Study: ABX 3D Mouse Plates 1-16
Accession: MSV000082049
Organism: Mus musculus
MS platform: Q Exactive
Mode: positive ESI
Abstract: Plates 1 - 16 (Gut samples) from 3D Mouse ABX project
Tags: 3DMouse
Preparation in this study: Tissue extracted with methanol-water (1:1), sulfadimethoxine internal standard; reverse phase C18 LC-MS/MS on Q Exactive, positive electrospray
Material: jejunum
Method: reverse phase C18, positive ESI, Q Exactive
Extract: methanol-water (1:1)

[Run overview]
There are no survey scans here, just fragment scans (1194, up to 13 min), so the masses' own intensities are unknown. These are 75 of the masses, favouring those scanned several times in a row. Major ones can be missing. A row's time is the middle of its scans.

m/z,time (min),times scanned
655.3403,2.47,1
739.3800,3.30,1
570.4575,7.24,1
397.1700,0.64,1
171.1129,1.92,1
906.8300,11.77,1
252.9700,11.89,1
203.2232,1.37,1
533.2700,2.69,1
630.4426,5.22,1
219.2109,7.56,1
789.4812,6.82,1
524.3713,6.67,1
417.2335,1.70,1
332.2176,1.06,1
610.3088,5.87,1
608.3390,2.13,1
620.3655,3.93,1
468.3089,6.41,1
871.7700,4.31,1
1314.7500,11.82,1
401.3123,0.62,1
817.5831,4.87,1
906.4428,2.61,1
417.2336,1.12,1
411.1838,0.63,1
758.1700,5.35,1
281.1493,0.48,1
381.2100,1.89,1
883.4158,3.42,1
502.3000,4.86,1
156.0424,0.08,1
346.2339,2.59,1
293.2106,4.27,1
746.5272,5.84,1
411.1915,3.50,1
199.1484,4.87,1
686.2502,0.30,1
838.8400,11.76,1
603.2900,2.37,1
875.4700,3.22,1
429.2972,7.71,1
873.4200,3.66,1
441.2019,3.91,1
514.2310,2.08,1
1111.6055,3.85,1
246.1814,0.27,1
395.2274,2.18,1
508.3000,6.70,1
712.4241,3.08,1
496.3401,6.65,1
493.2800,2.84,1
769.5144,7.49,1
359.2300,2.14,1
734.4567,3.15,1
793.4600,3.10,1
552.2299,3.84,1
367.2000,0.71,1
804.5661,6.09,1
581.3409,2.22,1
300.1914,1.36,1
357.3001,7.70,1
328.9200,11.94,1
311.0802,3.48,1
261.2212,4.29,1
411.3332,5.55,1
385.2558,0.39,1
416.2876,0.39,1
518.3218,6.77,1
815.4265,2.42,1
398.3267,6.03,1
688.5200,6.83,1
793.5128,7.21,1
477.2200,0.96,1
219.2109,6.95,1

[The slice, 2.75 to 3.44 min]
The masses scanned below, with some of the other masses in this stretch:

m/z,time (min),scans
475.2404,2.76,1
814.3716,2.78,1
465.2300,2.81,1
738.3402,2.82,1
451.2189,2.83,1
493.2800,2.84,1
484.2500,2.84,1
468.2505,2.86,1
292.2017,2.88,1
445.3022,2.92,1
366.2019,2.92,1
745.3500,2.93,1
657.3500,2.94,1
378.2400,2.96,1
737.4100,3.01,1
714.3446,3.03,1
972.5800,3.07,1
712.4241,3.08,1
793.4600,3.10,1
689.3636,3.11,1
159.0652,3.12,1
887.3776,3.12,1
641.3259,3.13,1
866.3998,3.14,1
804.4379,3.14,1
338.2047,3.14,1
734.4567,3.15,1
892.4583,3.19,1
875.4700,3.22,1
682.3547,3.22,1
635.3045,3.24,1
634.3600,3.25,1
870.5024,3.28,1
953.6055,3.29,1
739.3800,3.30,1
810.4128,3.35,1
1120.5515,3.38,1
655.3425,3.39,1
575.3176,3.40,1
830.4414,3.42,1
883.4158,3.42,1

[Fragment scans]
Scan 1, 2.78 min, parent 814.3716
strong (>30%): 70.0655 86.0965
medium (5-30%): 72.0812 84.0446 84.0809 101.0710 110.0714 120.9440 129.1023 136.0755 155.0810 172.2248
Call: Small ions: 110.0714 C5H8N3+, 101.0710 C4H9N2O+, 86.0965 C5H12N+, 84.0809 C5H10N+, 84.0446 C4H6NO+, 72.0812 C4H10N+, 70.0655 C4H8N+. No formula scored well. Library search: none.

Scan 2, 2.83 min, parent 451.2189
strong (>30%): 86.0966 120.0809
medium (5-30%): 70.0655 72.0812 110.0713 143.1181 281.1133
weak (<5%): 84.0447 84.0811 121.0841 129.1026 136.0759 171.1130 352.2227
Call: Ion C21H31N4O7+, likely [M+H]+ of C21H30N4O7; structure open. Estimated probability 0.99. Likely class: Polypeptides.
Fragment ions: 70.0655 = C4H8N+; 72.0812 = C4H10N+; 86.0966 = C5H12N+; 110.0713 = C5H8N3+; 120.0809 = C8H10N+; 143.1181 = C7H15N2O+; 171.1130 = C8H15N2O2+; 281.1133 = C13H17N2O5+; 352.2227 = C18H30N3O4+ loss of C3HNO3

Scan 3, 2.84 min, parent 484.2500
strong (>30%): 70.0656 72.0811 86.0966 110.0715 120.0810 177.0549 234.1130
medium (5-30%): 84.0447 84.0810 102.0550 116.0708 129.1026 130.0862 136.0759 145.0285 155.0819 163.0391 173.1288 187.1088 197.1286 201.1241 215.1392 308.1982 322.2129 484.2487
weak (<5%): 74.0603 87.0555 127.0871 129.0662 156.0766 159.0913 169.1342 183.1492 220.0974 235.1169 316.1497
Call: Formula candidates: C19H38N3O11+ 0.63. If C19H38N3O11+: peaks explained: 322.2129 C17H28N3O3+, 308.1982 C16H26N3O3+, 234.1130 C13H16NO3+, 215.1392 C10H19N2O3+, 201.1241 C9H17N2O3+, 197.1286 C10H17N2O2+, 187.1088 C8H15N2O3+, 183.1492 C10H19N2O+, 177.0549 C10H9O3+, 173.1288 C8H17N2O2+, 169.1342 C9H17N2O+, 163.0391 C9H7O3+, 159.0913 C10H11N2+, 155.0819 C7H11N2O2+, 145.0285 C9H5O2+, 136.0759 C8H10NO+, 130.0862 C6H12NO2+, 127.0871 C6H11N2O+, 120.0810 C8H10N+, 116.0708 C5H10NO2+, 110.0715 C5H8N3+, 102.0550 C4H8NO2+, 86.0966 C5H12N+, 84.0810 C5H10N+, 84.0447 C4H6NO+, 74.0603 C3H8NO+, 72.0811 C4H10N+, 70.0656 C4H8N+. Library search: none.

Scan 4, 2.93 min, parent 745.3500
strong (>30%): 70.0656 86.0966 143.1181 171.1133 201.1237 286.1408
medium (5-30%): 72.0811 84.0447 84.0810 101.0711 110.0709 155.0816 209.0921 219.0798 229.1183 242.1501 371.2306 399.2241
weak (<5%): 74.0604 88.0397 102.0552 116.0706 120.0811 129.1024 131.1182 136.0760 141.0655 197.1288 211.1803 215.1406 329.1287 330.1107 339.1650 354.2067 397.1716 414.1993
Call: Small ions: 171.1133 C8H15N2O2+, 155.0816 C7H11N2O2+, 143.1181 C7H15N2O+, 110.0709 C5H8N3+, 101.0711 C4H9N2O+, 86.0966 C5H12N+, 84.0810 C5H10N+, 84.0447 C4H6NO+, 72.0811 C4H10N+, 70.0656 C4H8N+. No formula scored well. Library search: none.

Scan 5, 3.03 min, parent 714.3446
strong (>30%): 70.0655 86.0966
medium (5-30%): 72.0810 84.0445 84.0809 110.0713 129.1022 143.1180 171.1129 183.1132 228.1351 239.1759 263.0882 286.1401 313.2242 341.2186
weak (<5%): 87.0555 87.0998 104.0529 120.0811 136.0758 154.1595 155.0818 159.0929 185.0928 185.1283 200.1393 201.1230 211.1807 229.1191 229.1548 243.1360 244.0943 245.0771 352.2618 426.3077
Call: Ion C34H48N7O10+, likely [M+H]+ of C34H47N7O10; structure open. Estimated probability 0.87. Likely class: Polypeptides. A better scan would help confirm this.
Fragment ions: 70.0655 = C4H8N+; 72.0810 = C4H10N+; 84.0445 = C4H6NO+; 84.0809 = C5H10N+; 86.0966 = C5H12N+; 110.0713 = C5H8N3+; 143.1180 = C7H15N2O+; 171.1129 = C8H15N2O2+; 183.1132 = C9H15N2O2+; 228.1351 = C10H18N3O3+; 239.1759 = C13H23N2O2+; 286.1401 = C12H20N3O5+; 313.2242 = C15H29N4O3+
Structure candidates for C34H47N7O10 [M+H]+, most likely first: CC(C)CC(NC(=O)C(N)C(C)O)C(=O)NC(Cc1ccc(O)cc1)C(=O)NCC(=O)NC(Cc1ccccc1)C(=O)NC(CC(N)=O)C(=O)O (in silico): 0.13; other: 0.87

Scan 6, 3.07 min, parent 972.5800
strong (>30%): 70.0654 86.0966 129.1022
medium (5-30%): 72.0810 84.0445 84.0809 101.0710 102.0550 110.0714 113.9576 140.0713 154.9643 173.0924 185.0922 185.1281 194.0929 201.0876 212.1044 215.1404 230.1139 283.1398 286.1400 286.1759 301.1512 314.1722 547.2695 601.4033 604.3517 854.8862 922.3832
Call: Small ions: 173.0924 C7H13N2O3+, 140.0713 C7H10NO2+, 110.0714 C5H8N3+, 102.0550 C4H8NO2+, 101.0710 C4H9N2O+, 86.0966 C5H12N+, 84.0809 C5H10N+, 84.0445 C4H6NO+, 72.0810 C4H10N+, 70.0654 C4H8N+. No formula scored well. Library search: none.

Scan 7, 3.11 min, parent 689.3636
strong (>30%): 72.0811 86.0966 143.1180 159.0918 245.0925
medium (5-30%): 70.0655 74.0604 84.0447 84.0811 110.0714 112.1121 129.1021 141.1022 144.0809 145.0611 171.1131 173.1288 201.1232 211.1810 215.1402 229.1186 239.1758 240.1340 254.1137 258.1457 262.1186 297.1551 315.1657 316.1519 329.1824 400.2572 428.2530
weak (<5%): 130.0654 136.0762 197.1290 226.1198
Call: Tentative composition C32H49N8O9+. Estimated probability 0.59.
Fragment ions: 70.0655 = C4H8N+; 72.0811 = C4H10N+; 74.0604 = C3H8NO+; 84.0447 = C4H6NO+; 84.0811 = C5H10N+; 86.0966 = C5H12N+; 110.0714 = C5H8N3+; 112.1121 = C7H14N+; 141.1022 = C7H13N2O+; 143.1180 = C7H15N2O+; 144.0809 = C10H10N+; 145.0611 = C5H9N2O3+; 159.0918 = C10H11N2+; 171.1131 = C8H15N2O2+; 173.1288 = C8H17N2O2+; 201.1232 = C9H17N2O3+; 211.1810 = C12H23N2O+; 215.1402 = C10H19N2O3+; 229.1186 = C10H17N2O4+; 239.1758 = C13H23N2O2+; 240.1340 = C11H18N3O3+; 245.0925 = C13H13N2O3+; 254.1137 = C11H16N3O4+; 262.1186 = C13H16N3O3+

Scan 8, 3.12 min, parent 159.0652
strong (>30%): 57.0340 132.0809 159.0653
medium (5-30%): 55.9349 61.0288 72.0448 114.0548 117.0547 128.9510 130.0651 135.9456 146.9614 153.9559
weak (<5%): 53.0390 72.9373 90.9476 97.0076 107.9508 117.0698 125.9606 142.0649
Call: The ion is C7H11O4+. A better scan would help confirm this. Estimated probability 0.93.
Fragment ions: 53.0390 = C4H5+; 57.0340 = C3H5O+; 61.0288 = C2H5O2+ loss of C5H6O2; 117.0547 = C5H9O3+ loss of C2H2O; 159.0653 = precursor
Structure candidates, most likely first: Glyceryl diacetate, CC(=O)OCC(CO)OC(C)=O as [M+H-H2O]+: 0.15; (3-acetyloxy-2-hydroxypropyl) acetate, CC(=O)OCC(O)COC(C)=O as [M+H-H2O]+: 0.09; 2-acetyloxyprop-1-enyl acetate, CC(=O)OC=C(C)OC(C)=O as [M+H]+: 0.05; [(E)-3-acetyloxyprop-2-enyl] acetate, CC(=O)OC=CCOC(C)=O as [M+H]+: 0.04; other: 0.67

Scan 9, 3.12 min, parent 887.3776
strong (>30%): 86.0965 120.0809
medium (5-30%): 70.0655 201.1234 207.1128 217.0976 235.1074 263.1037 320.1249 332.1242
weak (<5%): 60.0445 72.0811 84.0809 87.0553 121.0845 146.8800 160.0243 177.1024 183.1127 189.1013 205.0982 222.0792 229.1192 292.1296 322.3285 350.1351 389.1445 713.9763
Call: Tentative composition C40H55N8O15+. Estimated probability 0.89.
Fragment ions: 70.0655 = C4H8N+; 72.0811 = C4H10N+; 86.0965 = C5H12N+; 120.0809 = C8H10N+; 201.1234 = C9H17N2O3+; 207.1128 = C11H15N2O2+; 217.0976 = C12H13N2O2+; 235.1074 = C12H15N2O3+; 332.1242 = C16H18N3O5+

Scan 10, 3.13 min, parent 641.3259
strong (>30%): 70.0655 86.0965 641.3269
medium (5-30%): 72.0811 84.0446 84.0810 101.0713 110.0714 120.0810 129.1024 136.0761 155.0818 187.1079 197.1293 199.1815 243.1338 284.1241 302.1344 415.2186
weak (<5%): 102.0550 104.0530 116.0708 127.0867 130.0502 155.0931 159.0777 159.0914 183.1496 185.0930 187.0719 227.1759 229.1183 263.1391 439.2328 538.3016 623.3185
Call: Tentative composition C30H46N6NaO8+. Another ion of the same compound would help confirm this. Estimated probability 0.66.
Fragment ions: 70.0655 = C4H8N+; 72.0811 = C4H10N+; 84.0446 = C4H6NO+; 84.0810 = C5H10N+; 86.0965 = C5H12N+; 101.0713 = C4H9N2O+; 102.0550 = C4H8NO2+; 110.0714 = C5H8N3+; 120.0810 = C8H10N+; 127.0867 = C6H11N2O+; 136.0761 = C8H10NO+; 155.0818 = C7H11N2O2+; 187.1079 = C8H15N2O3+; 197.1293 = C10H17N2O2+; 199.1815 = C11H23N2O+; 284.1241 = C12H18N3O5+; 302.1344 = C12H20N3O6+; 415.2186 = C18H31N4O7+; 641.3269 = precursor

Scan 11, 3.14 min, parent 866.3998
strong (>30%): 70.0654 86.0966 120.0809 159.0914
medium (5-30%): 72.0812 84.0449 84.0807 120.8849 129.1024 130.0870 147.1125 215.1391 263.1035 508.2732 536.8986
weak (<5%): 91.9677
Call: Ion C41H56N9O12+, likely [M+H]+ of C41H55N9O12; structure open. Estimated probability 0.89. Likely class: Polypeptides.
Fragment ions: 70.0654 = C4H8N+; 72.0812 = C4H10N+; 84.0449 = C4H6NO+; 84.0807 = C5H10N+; 86.0966 = C5H12N+; 120.0809 = C8H10N+; 130.0870 = C6H12NO2+; 147.1125 = C6H15N2O2+; 159.0914 = C10H11N2+; 215.1391 = C10H19N2O3+
Structure candidates for C41H55N9O12 [M+H]+, most likely first: CC(=O)NC(C)C(=O)NC(Cc1ccccc1)C(=O)NC(CC(=O)O)C(=O)NCC(=O)NC(C(=O)NC(Cc1c[nH]c2ccccc12)C(=O)NC(CCCCN)C(=O)O)C(C)O (in silico): 0.12; other: 0.88

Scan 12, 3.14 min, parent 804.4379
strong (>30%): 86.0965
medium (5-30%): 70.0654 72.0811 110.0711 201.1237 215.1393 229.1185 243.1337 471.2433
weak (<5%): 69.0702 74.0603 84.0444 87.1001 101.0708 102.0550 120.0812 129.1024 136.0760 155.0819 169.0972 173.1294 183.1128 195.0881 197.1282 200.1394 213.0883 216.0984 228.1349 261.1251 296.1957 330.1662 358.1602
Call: Small ions: 110.0711 C5H8N3+, 86.0965 C5H12N+, 72.0811 C4H10N+, 70.0654 C4H8N+. No formula scored well. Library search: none.

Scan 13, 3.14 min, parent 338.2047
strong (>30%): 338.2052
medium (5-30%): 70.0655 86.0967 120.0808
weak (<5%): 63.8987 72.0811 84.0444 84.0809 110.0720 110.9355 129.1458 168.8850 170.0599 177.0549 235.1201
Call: Small ions: 120.0808 C8H10N+, 86.0967 C5H12N+, 84.0809 C5H10N+, 84.0444 C4H6NO+, 72.0811 C4H10N+, 70.0655 C4H8N+. Formula candidates: C15H29N3NaO4+ 0.13. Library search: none.

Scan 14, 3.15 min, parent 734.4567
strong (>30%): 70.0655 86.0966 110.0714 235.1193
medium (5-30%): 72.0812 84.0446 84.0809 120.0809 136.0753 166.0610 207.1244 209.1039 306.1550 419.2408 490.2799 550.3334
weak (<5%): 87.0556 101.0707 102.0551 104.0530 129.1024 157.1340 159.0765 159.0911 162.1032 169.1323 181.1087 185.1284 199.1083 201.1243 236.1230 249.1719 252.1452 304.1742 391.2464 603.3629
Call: Ion C35H60N9O8+, likely [M+H]+ of C35H59N9O8; structure open. A better scan would help confirm this. Estimated probability 0.72.
Fragment ions: 70.0655 = C4H8N+; 72.0812 = C4H10N+; 84.0446 = C4H6NO+; 84.0809 = C5H10N+; 86.0966 = C5H12N+; 87.0556 = C3H7N2O+; 101.0707 = C4H9N2O+; 102.0551 = C4H8NO2+; 110.0714 = C5H8N3+; 120.0809 = C8H10N+; 136.0753 = C8H10NO+; 157.1340 = C8H17N2O+; 159.0765 = C6H11N2O3+; 159.0911 = C10H11N2+; 162.1032 = C9H12N3+; 166.0610 = C7H8N3O2+; 185.1284 = C9H17N2O2+; 207.1244 = C10H15N4O+; 209.1039 = C9H13N4O2+; 235.1193 = C11H15N4O2+; 306.1550 = C13H24NO7+; 391.2464 = C19H31N6O3+; 490.2799 = C27H40NO7+

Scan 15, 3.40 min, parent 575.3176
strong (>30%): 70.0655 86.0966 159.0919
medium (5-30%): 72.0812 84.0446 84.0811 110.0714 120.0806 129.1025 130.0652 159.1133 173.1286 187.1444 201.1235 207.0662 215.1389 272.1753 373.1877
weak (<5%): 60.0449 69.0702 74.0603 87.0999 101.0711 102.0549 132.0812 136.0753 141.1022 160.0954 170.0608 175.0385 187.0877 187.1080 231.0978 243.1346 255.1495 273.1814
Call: Tentative composition C28H43N6O7+. Another ion of the same compound would help confirm this. Estimated probability 0.61.
Fragment ions: 70.0655 = C4H8N+; 72.0812 = C4H10N+; 84.0446 = C4H6NO+; 84.0811 = C5H10N+; 86.0966 = C5H12N+; 102.0549 = C4H8NO2+; 110.0714 = C5H8N3+; 120.0806 = C8H10N+; 130.0652 = C9H8N+; 159.0919 = C10H11N2+; 159.1133 = C7H15N2O2+; 173.1286 = C8H17N2O2+; 187.0877 = C11H11N2O+; 187.1080 = C8H15N2O3+; 187.1444 = C9H19N2O2+; 201.1235 = C9H17N2O3+; 215.1389 = C10H19N2O3+; 272.1753 = C16H22N3O+; 373.1877 = C19H25N4O4+

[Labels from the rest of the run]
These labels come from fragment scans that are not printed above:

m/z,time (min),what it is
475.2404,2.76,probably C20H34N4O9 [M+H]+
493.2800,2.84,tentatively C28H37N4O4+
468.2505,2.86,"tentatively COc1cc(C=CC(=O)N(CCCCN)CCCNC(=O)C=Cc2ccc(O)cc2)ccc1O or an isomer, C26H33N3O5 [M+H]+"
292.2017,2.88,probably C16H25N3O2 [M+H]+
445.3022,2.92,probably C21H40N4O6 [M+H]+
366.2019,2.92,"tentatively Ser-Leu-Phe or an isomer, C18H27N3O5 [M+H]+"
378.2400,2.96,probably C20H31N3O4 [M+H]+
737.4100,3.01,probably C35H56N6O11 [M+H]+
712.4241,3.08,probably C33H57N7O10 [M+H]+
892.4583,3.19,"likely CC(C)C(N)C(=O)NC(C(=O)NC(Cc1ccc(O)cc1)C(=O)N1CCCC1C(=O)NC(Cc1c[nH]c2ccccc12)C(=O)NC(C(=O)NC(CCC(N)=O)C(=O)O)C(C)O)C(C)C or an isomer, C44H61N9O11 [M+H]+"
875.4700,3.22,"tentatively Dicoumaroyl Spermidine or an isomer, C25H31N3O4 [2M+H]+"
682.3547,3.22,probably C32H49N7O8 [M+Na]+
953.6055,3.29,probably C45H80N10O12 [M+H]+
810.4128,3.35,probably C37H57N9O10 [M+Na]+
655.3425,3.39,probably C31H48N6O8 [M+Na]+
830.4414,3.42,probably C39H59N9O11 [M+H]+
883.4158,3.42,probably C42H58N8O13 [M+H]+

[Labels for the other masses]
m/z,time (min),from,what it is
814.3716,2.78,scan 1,unassigned
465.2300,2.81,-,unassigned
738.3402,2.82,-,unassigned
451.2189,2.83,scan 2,probably C21H30N4O7 [M+H]+
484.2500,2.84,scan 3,unassigned
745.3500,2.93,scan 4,unassigned
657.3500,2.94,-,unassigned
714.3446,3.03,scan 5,probably C34H47N7O10 [M+H]+
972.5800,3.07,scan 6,unassigned
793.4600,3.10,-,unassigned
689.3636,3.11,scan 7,tentatively C32H49N8O9+
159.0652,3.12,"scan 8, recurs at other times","probably C7H11O4+ (perhaps background, or a peak's tail)"
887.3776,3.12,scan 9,tentatively C40H55N8O15+
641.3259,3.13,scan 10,tentatively C30H46N6NaO8+
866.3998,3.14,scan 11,probably C41H55N9O12 [M+H]+
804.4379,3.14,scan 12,unassigned
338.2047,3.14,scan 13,unassigned
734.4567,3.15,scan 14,probably C35H59N9O8 [M+H]+
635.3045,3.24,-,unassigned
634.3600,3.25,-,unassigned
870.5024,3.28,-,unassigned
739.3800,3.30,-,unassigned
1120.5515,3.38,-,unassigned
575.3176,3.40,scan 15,tentatively C28H43N6O7+